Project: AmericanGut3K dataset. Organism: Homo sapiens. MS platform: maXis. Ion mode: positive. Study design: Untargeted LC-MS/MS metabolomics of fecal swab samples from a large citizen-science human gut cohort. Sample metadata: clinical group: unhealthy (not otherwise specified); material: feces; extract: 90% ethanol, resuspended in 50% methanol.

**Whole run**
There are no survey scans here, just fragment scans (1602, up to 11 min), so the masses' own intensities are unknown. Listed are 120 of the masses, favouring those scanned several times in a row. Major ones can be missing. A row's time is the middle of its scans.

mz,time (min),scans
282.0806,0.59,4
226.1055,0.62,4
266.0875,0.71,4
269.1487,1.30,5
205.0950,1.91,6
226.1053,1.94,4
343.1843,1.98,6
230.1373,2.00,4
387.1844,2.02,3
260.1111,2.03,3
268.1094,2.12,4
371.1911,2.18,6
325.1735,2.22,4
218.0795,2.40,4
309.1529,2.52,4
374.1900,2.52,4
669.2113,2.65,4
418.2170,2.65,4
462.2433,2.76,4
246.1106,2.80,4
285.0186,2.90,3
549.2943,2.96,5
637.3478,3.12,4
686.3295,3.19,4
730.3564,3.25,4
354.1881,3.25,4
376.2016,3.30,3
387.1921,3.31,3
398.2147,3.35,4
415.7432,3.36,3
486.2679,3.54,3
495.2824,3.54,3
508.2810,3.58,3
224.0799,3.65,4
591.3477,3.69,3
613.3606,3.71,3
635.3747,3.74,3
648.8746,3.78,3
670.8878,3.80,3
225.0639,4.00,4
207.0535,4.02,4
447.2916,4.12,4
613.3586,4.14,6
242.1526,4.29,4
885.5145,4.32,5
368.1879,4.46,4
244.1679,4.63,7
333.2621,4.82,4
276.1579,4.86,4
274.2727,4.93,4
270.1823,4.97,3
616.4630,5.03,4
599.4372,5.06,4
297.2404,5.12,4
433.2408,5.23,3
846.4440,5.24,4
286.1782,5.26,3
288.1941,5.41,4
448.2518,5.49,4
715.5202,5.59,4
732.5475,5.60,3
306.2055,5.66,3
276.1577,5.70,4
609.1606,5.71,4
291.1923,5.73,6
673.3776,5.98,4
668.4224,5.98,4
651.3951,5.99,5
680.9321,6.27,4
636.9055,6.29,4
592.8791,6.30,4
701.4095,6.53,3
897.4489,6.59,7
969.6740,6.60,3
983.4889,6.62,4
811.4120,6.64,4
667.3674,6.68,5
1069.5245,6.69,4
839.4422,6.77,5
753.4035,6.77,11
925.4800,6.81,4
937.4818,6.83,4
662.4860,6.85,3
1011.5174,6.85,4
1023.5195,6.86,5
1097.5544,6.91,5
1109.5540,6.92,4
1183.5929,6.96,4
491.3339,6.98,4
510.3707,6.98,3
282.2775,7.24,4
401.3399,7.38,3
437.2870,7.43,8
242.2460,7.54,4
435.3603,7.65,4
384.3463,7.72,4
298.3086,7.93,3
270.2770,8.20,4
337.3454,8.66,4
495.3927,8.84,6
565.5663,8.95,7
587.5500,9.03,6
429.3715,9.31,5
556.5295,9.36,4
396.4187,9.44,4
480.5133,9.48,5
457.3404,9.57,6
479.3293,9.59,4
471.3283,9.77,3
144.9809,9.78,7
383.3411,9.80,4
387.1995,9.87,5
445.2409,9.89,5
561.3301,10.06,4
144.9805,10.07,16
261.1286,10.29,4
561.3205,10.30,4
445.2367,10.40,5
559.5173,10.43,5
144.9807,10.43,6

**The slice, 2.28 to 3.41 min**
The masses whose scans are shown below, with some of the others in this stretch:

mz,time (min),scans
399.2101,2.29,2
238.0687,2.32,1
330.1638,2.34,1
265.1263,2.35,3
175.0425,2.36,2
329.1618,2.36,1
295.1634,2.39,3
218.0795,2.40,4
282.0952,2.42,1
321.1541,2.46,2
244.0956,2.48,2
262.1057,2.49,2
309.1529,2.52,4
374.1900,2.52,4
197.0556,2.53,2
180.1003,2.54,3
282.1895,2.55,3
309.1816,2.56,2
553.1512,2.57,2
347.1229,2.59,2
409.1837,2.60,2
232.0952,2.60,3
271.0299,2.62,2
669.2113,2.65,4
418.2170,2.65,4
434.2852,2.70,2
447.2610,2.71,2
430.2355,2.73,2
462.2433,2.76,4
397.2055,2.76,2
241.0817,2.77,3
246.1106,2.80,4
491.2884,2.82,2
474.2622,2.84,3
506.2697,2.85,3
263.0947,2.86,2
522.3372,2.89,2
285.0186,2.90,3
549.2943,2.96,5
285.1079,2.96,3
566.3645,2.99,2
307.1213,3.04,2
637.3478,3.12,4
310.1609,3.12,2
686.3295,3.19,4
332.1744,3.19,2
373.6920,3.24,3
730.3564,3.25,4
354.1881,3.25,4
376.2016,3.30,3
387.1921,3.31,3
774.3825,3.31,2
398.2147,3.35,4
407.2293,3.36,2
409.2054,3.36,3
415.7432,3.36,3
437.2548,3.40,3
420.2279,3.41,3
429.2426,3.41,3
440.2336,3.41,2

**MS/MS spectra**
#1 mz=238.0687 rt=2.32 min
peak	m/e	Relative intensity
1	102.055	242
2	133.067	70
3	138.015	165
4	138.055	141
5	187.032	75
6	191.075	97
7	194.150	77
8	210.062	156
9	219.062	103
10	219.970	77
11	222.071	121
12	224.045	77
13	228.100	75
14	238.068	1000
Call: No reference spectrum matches. No formula scored well. Low-mass fragments fit 102.055 C4H8NO2+.

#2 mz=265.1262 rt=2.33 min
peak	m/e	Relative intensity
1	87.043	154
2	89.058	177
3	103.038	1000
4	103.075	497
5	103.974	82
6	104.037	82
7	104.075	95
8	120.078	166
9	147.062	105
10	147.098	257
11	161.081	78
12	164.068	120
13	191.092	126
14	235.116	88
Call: Tentative composition C11H21O7+. This scan alone may not settle the call.

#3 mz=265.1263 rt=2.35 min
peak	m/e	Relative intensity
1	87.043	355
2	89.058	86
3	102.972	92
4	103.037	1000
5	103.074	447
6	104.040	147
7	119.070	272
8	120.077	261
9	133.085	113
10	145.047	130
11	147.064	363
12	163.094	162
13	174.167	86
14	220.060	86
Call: Tentative composition C11H21O7+. This scan alone may not settle the call. Estimated probability 0.86.
Fragment ions:
  87.043 = C4H7O2+
  103.074 = C5H11O2+
  119.070 = C5H11O3+
  133.085 = C6H13O3+
  147.064 = C6H11O4+

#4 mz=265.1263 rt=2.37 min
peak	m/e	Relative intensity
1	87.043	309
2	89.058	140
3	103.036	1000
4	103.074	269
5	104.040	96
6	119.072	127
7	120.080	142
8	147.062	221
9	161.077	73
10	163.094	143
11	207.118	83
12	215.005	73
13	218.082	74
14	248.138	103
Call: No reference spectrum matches. No formula scored well. Losses from the precursor: C6H10O5 to 103.074. Low-mass fragments fit 87.043 C4H7O2+.

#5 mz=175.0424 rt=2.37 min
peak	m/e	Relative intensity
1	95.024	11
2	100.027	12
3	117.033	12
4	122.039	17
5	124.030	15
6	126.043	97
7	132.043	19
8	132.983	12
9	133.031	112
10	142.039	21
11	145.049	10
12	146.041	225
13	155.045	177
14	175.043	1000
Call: Tentative composition C7H11O3S+. Another ion of the same compound would help confirm this.

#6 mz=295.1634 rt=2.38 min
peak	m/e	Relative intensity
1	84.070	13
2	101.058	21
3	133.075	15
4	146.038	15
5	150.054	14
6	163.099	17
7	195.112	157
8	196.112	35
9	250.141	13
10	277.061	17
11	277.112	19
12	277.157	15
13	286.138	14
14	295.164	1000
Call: C15H23N2O4+; most likely C15H22N2O4 as [M+H]+. No structure assigned. This scan alone may not settle the call. Estimated probability 0.86.
Fragment ions:
  133.075 = C8H9N2+
  150.054 = C8H8NO2+
  163.099 = C10H13NO+•
  195.112 = C10H15N2O2+
  196.112 = C14H14N+
  295.164 = C15H23N2O4+ precursor

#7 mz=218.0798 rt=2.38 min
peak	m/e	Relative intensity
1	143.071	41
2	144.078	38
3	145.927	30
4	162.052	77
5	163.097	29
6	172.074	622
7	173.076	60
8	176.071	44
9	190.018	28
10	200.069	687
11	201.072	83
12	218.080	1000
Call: C12H12NO3+; most likely C12H11NO3 as [M+H]+. No structure assigned. Estimated probability 0.84.
Fragment ions:
  172.074 = C11H10NO+ (loss of CH2O2)
  176.071 = C10H10NO2+ (loss of C2H2O)
  200.069 = C12H10NO2+ (loss of H2O)
  218.080 = C12H12NO3+ precursor

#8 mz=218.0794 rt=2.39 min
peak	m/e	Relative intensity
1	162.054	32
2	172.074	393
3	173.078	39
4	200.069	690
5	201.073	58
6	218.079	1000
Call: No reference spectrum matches. Tentative formulas, best first: C5H17NO6P+ 0.40; C10H13NNaO3+ 0.18. Losses from the precursor: H2O to 200.069, CH2O2 to 172.074.

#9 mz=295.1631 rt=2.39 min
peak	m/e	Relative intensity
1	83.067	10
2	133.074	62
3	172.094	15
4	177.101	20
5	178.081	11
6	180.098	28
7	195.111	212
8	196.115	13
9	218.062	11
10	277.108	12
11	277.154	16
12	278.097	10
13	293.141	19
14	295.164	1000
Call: C13H24N2NaO4+; most likely C13H24N2O4 as [M+Na]+. No structure assigned. Estimated probability 0.72.
Fragment ions:
  172.094 = C6H15NNaO3+
  177.101 = C10H13N2O+
  295.164 = C13H24N2NaO4+ precursor

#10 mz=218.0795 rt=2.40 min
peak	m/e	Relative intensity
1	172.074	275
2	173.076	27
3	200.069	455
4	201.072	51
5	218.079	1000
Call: C12H12NO3+; most likely C12H11NO3 as [M+H]+. No structure assigned. Estimated probability 0.87.
Fragment ions:
  172.074 = C11H10NO+ (loss of CH2O2)
  200.069 = C12H10NO2+ (loss of H2O)
  218.079 = C12H12NO3+ precursor

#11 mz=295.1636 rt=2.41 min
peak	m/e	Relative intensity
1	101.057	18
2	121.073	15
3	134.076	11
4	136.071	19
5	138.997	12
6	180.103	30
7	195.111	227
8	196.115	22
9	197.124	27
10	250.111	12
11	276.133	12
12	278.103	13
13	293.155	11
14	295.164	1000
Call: Composition C15H23N2O4+; not identified further. This scan alone may not settle the call.

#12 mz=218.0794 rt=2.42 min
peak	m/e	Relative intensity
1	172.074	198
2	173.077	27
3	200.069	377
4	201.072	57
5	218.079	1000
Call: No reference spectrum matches. No formula scored well. Losses from the precursor: H2O to 200.069, CH2O2 to 172.074.

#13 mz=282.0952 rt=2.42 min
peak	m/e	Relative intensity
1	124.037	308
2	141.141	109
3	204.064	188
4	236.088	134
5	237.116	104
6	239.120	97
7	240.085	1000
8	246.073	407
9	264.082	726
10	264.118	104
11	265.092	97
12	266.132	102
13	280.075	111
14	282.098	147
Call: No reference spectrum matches. Tentative formulas, best first: C11H17NNaO6+ 0.48. Losses from the precursor: 2 H2O to 246.073, C2H2O to 240.085.

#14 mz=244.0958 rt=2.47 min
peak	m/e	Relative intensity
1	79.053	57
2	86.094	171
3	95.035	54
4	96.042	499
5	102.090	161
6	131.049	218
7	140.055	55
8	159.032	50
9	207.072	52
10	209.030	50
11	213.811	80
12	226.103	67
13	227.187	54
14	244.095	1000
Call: Tentative composition C14H14NO3+. This scan alone may not settle the call.

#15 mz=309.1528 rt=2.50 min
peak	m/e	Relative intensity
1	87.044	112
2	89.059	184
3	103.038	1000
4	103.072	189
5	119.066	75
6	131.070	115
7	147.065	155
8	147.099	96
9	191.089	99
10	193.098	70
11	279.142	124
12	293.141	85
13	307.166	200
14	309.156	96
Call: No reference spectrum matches. Tentative formulas, best first: C13H25O8+ 0.10. Losses from the precursor: CH2O to 279.142. Low-mass fragments fit 103.038 C4H7O3+, 89.059 C4H9O2+, 87.044 C4H7O2+. Often a marker: 89.059 (polyethylene glycol unit); isomers are possible.

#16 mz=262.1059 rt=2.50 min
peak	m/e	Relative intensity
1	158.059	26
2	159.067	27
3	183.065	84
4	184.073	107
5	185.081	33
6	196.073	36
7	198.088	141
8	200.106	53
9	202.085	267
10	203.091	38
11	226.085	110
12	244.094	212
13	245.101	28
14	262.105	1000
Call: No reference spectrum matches. No formula scored well. Losses from the precursor: 2 H2O to 226.085, C2H4O2 to 202.085, CH2O2 + H2O to 198.088.

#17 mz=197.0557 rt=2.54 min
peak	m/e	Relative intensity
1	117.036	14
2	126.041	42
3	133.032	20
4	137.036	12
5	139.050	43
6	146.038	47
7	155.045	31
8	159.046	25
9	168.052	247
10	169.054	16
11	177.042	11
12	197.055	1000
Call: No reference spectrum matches. Tentative formulas, best first: C8H9N2O4+ 0.23. Losses from the precursor: C2H2O to 155.045.

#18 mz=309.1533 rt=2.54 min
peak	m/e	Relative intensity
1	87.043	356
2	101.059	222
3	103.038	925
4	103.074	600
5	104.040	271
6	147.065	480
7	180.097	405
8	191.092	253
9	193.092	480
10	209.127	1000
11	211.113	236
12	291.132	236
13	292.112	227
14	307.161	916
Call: Tentative composition C13H25O8+. This scan alone may not settle the call.

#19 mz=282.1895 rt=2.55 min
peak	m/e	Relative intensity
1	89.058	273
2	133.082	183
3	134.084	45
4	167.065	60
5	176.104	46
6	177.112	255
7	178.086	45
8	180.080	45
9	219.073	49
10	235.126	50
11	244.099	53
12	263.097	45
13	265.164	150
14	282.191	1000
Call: Tentative composition C12H28NO6+. This scan alone may not settle the call.

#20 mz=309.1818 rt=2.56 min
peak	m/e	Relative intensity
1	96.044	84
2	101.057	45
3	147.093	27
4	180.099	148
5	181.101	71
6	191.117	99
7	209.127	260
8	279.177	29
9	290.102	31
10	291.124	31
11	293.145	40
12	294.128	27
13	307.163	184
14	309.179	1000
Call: Tentative composition C16H25N2O4+. This scan alone may not settle the call.

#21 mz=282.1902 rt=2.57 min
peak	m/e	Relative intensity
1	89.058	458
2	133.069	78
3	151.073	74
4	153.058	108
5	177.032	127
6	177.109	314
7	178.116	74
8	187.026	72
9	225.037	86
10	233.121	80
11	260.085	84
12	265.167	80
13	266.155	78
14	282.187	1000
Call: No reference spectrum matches. No formula scored well.

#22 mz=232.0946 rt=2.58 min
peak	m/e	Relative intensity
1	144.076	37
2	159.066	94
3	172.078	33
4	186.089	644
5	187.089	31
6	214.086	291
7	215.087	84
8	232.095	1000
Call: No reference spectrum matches. No formula scored well. Losses from the precursor: CH2O2 to 186.089.

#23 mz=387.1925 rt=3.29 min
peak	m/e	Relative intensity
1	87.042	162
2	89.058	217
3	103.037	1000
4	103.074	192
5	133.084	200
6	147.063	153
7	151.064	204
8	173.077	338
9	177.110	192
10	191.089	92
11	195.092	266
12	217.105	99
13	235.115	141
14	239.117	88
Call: Probably not a sample metabolite as such: magnesium adduct ion, MgC17H33NO5S+. Estimated probability 0.57.

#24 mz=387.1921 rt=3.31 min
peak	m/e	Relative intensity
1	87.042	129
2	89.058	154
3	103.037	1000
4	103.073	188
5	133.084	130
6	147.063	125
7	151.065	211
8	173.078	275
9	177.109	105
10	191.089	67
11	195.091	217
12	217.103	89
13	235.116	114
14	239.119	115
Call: Probably not a sample metabolite as such: magnesium adduct ion, MgC17H33NO5S+. Estimated probability 0.57.

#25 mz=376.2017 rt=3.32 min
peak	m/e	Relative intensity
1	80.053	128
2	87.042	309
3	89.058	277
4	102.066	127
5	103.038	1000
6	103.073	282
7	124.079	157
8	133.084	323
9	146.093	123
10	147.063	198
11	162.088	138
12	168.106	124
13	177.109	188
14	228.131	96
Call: Probably not a sample metabolite as such: magnesium adduct ion, MgC13H33N2O7Na+. Estimated probability 0.59.

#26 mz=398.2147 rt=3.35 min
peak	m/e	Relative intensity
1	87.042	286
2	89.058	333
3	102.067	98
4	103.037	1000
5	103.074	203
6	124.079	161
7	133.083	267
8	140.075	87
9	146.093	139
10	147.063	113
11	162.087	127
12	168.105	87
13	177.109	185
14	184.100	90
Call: Probably not a sample metabolite as such: magnesium adduct ion, MgC16H37NO6Cl+. Estimated probability 0.57.

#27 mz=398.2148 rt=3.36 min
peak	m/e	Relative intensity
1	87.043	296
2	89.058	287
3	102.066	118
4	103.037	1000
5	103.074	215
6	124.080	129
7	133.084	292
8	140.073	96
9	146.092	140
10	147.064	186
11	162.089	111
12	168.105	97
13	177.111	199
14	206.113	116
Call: Probably not a sample metabolite as such: magnesium adduct ion, MgC16H37NO6Cl+. Estimated probability 0.57.

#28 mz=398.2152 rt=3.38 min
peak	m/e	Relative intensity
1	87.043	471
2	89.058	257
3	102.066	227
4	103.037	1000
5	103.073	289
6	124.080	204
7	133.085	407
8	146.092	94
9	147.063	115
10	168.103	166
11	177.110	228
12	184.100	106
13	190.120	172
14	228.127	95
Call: Probably not a sample metabolite as such: magnesium adduct ion, MgC16H37NO6Cl+. Estimated probability 0.57.

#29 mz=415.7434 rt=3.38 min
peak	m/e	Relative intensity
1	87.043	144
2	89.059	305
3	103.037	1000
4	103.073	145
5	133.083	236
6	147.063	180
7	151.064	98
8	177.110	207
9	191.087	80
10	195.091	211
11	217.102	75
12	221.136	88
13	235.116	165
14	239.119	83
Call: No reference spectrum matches. No formula scored well. Low-mass fragments fit 89.059 C4H9O2+. Often a marker: 89.059 (polyethylene glycol unit); isomers are possible.

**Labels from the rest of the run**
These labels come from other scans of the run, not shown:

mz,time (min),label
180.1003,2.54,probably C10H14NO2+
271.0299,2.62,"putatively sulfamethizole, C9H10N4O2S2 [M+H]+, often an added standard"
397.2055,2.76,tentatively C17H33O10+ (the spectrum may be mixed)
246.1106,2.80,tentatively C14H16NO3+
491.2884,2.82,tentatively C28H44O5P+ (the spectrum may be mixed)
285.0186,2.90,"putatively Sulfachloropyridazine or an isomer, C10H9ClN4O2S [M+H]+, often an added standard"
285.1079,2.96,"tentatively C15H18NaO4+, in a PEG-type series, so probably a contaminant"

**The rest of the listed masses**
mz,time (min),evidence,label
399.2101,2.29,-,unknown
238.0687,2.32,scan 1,unknown
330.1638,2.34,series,"likely an ethoxylated polymer, one of a series 44.026 Da apart in neutral mass"
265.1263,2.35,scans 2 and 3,tentatively C11H21O7+
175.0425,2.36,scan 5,"tentatively C7H11O3S+, in a PEG-type series, so probably a contaminant"
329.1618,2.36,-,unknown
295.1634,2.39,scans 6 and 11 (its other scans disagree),probably C15H22N2O4 [M+H]+
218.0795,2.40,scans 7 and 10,probably C12H11NO3 [M+H]+
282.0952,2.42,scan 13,unknown
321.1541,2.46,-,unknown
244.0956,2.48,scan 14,tentatively C14H14NO3+
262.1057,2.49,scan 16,unknown
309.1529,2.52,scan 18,tentatively C13H25O8+
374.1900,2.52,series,"likely an ethoxylated polymer, one of a series 44.026 Da apart in neutral mass"
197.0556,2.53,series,"likely an ethoxylated polymer, one of a series 44.026 Da apart in neutral mass"
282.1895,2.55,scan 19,tentatively C12H28NO6+
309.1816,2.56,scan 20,tentatively C16H25N2O4+
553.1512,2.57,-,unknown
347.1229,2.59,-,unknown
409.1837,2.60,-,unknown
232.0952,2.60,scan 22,unknown
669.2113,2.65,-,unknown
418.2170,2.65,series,"likely an ethoxylated polymer, one of a series 44.026 Da apart in neutral mass"
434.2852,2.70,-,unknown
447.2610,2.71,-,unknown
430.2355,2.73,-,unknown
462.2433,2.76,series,"likely an ethoxylated polymer, one of a series 44.026 Da apart in neutral mass"
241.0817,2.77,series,"likely an ethoxylated polymer, one of a series 44.026 Da apart in neutral mass"
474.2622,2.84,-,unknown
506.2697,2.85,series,"likely an ethoxylated polymer, one of a series 44.026 Da apart in neutral mass"
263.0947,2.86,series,"likely an ethoxylated polymer, one of a series 44.026 Da apart in neutral mass"
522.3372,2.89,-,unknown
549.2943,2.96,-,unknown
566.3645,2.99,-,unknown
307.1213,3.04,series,"likely an ethoxylated polymer, one of a series 44.026 Da apart in neutral mass"
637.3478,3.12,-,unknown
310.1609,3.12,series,"likely an ethoxylated polymer, one of a series 44.026 Da apart in neutral mass"
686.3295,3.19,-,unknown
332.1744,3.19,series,"likely an ethoxylated polymer, one of a series 44.026 Da apart in neutral mass"
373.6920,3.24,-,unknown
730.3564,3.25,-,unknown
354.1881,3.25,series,"likely an ethoxylated polymer, one of a series 44.026 Da apart in neutral mass"
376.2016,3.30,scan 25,"probably a magnesium adduct ion, in a PEG-type series, so probably a contaminant"
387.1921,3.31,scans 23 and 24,probably a magnesium adduct ion
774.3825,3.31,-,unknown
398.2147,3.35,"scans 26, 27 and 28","probably a magnesium adduct ion, in a PEG-type series, so probably a contaminant"
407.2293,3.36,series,"likely an ethoxylated polymer, one of a series 44.026 Da apart in neutral mass"
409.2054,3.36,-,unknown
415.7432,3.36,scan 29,unknown
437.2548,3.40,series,"likely an ethoxylated polymer, one of a series 44.026 Da apart in neutral mass"
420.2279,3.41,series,"likely an ethoxylated polymer, one of a series 44.026 Da apart in neutral mass"
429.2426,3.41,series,"likely an ethoxylated polymer, one of a series 44.026 Da apart in neutral mass"
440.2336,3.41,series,"likely an ethoxylated polymer, one of a series 44.026 Da apart in neutral mass"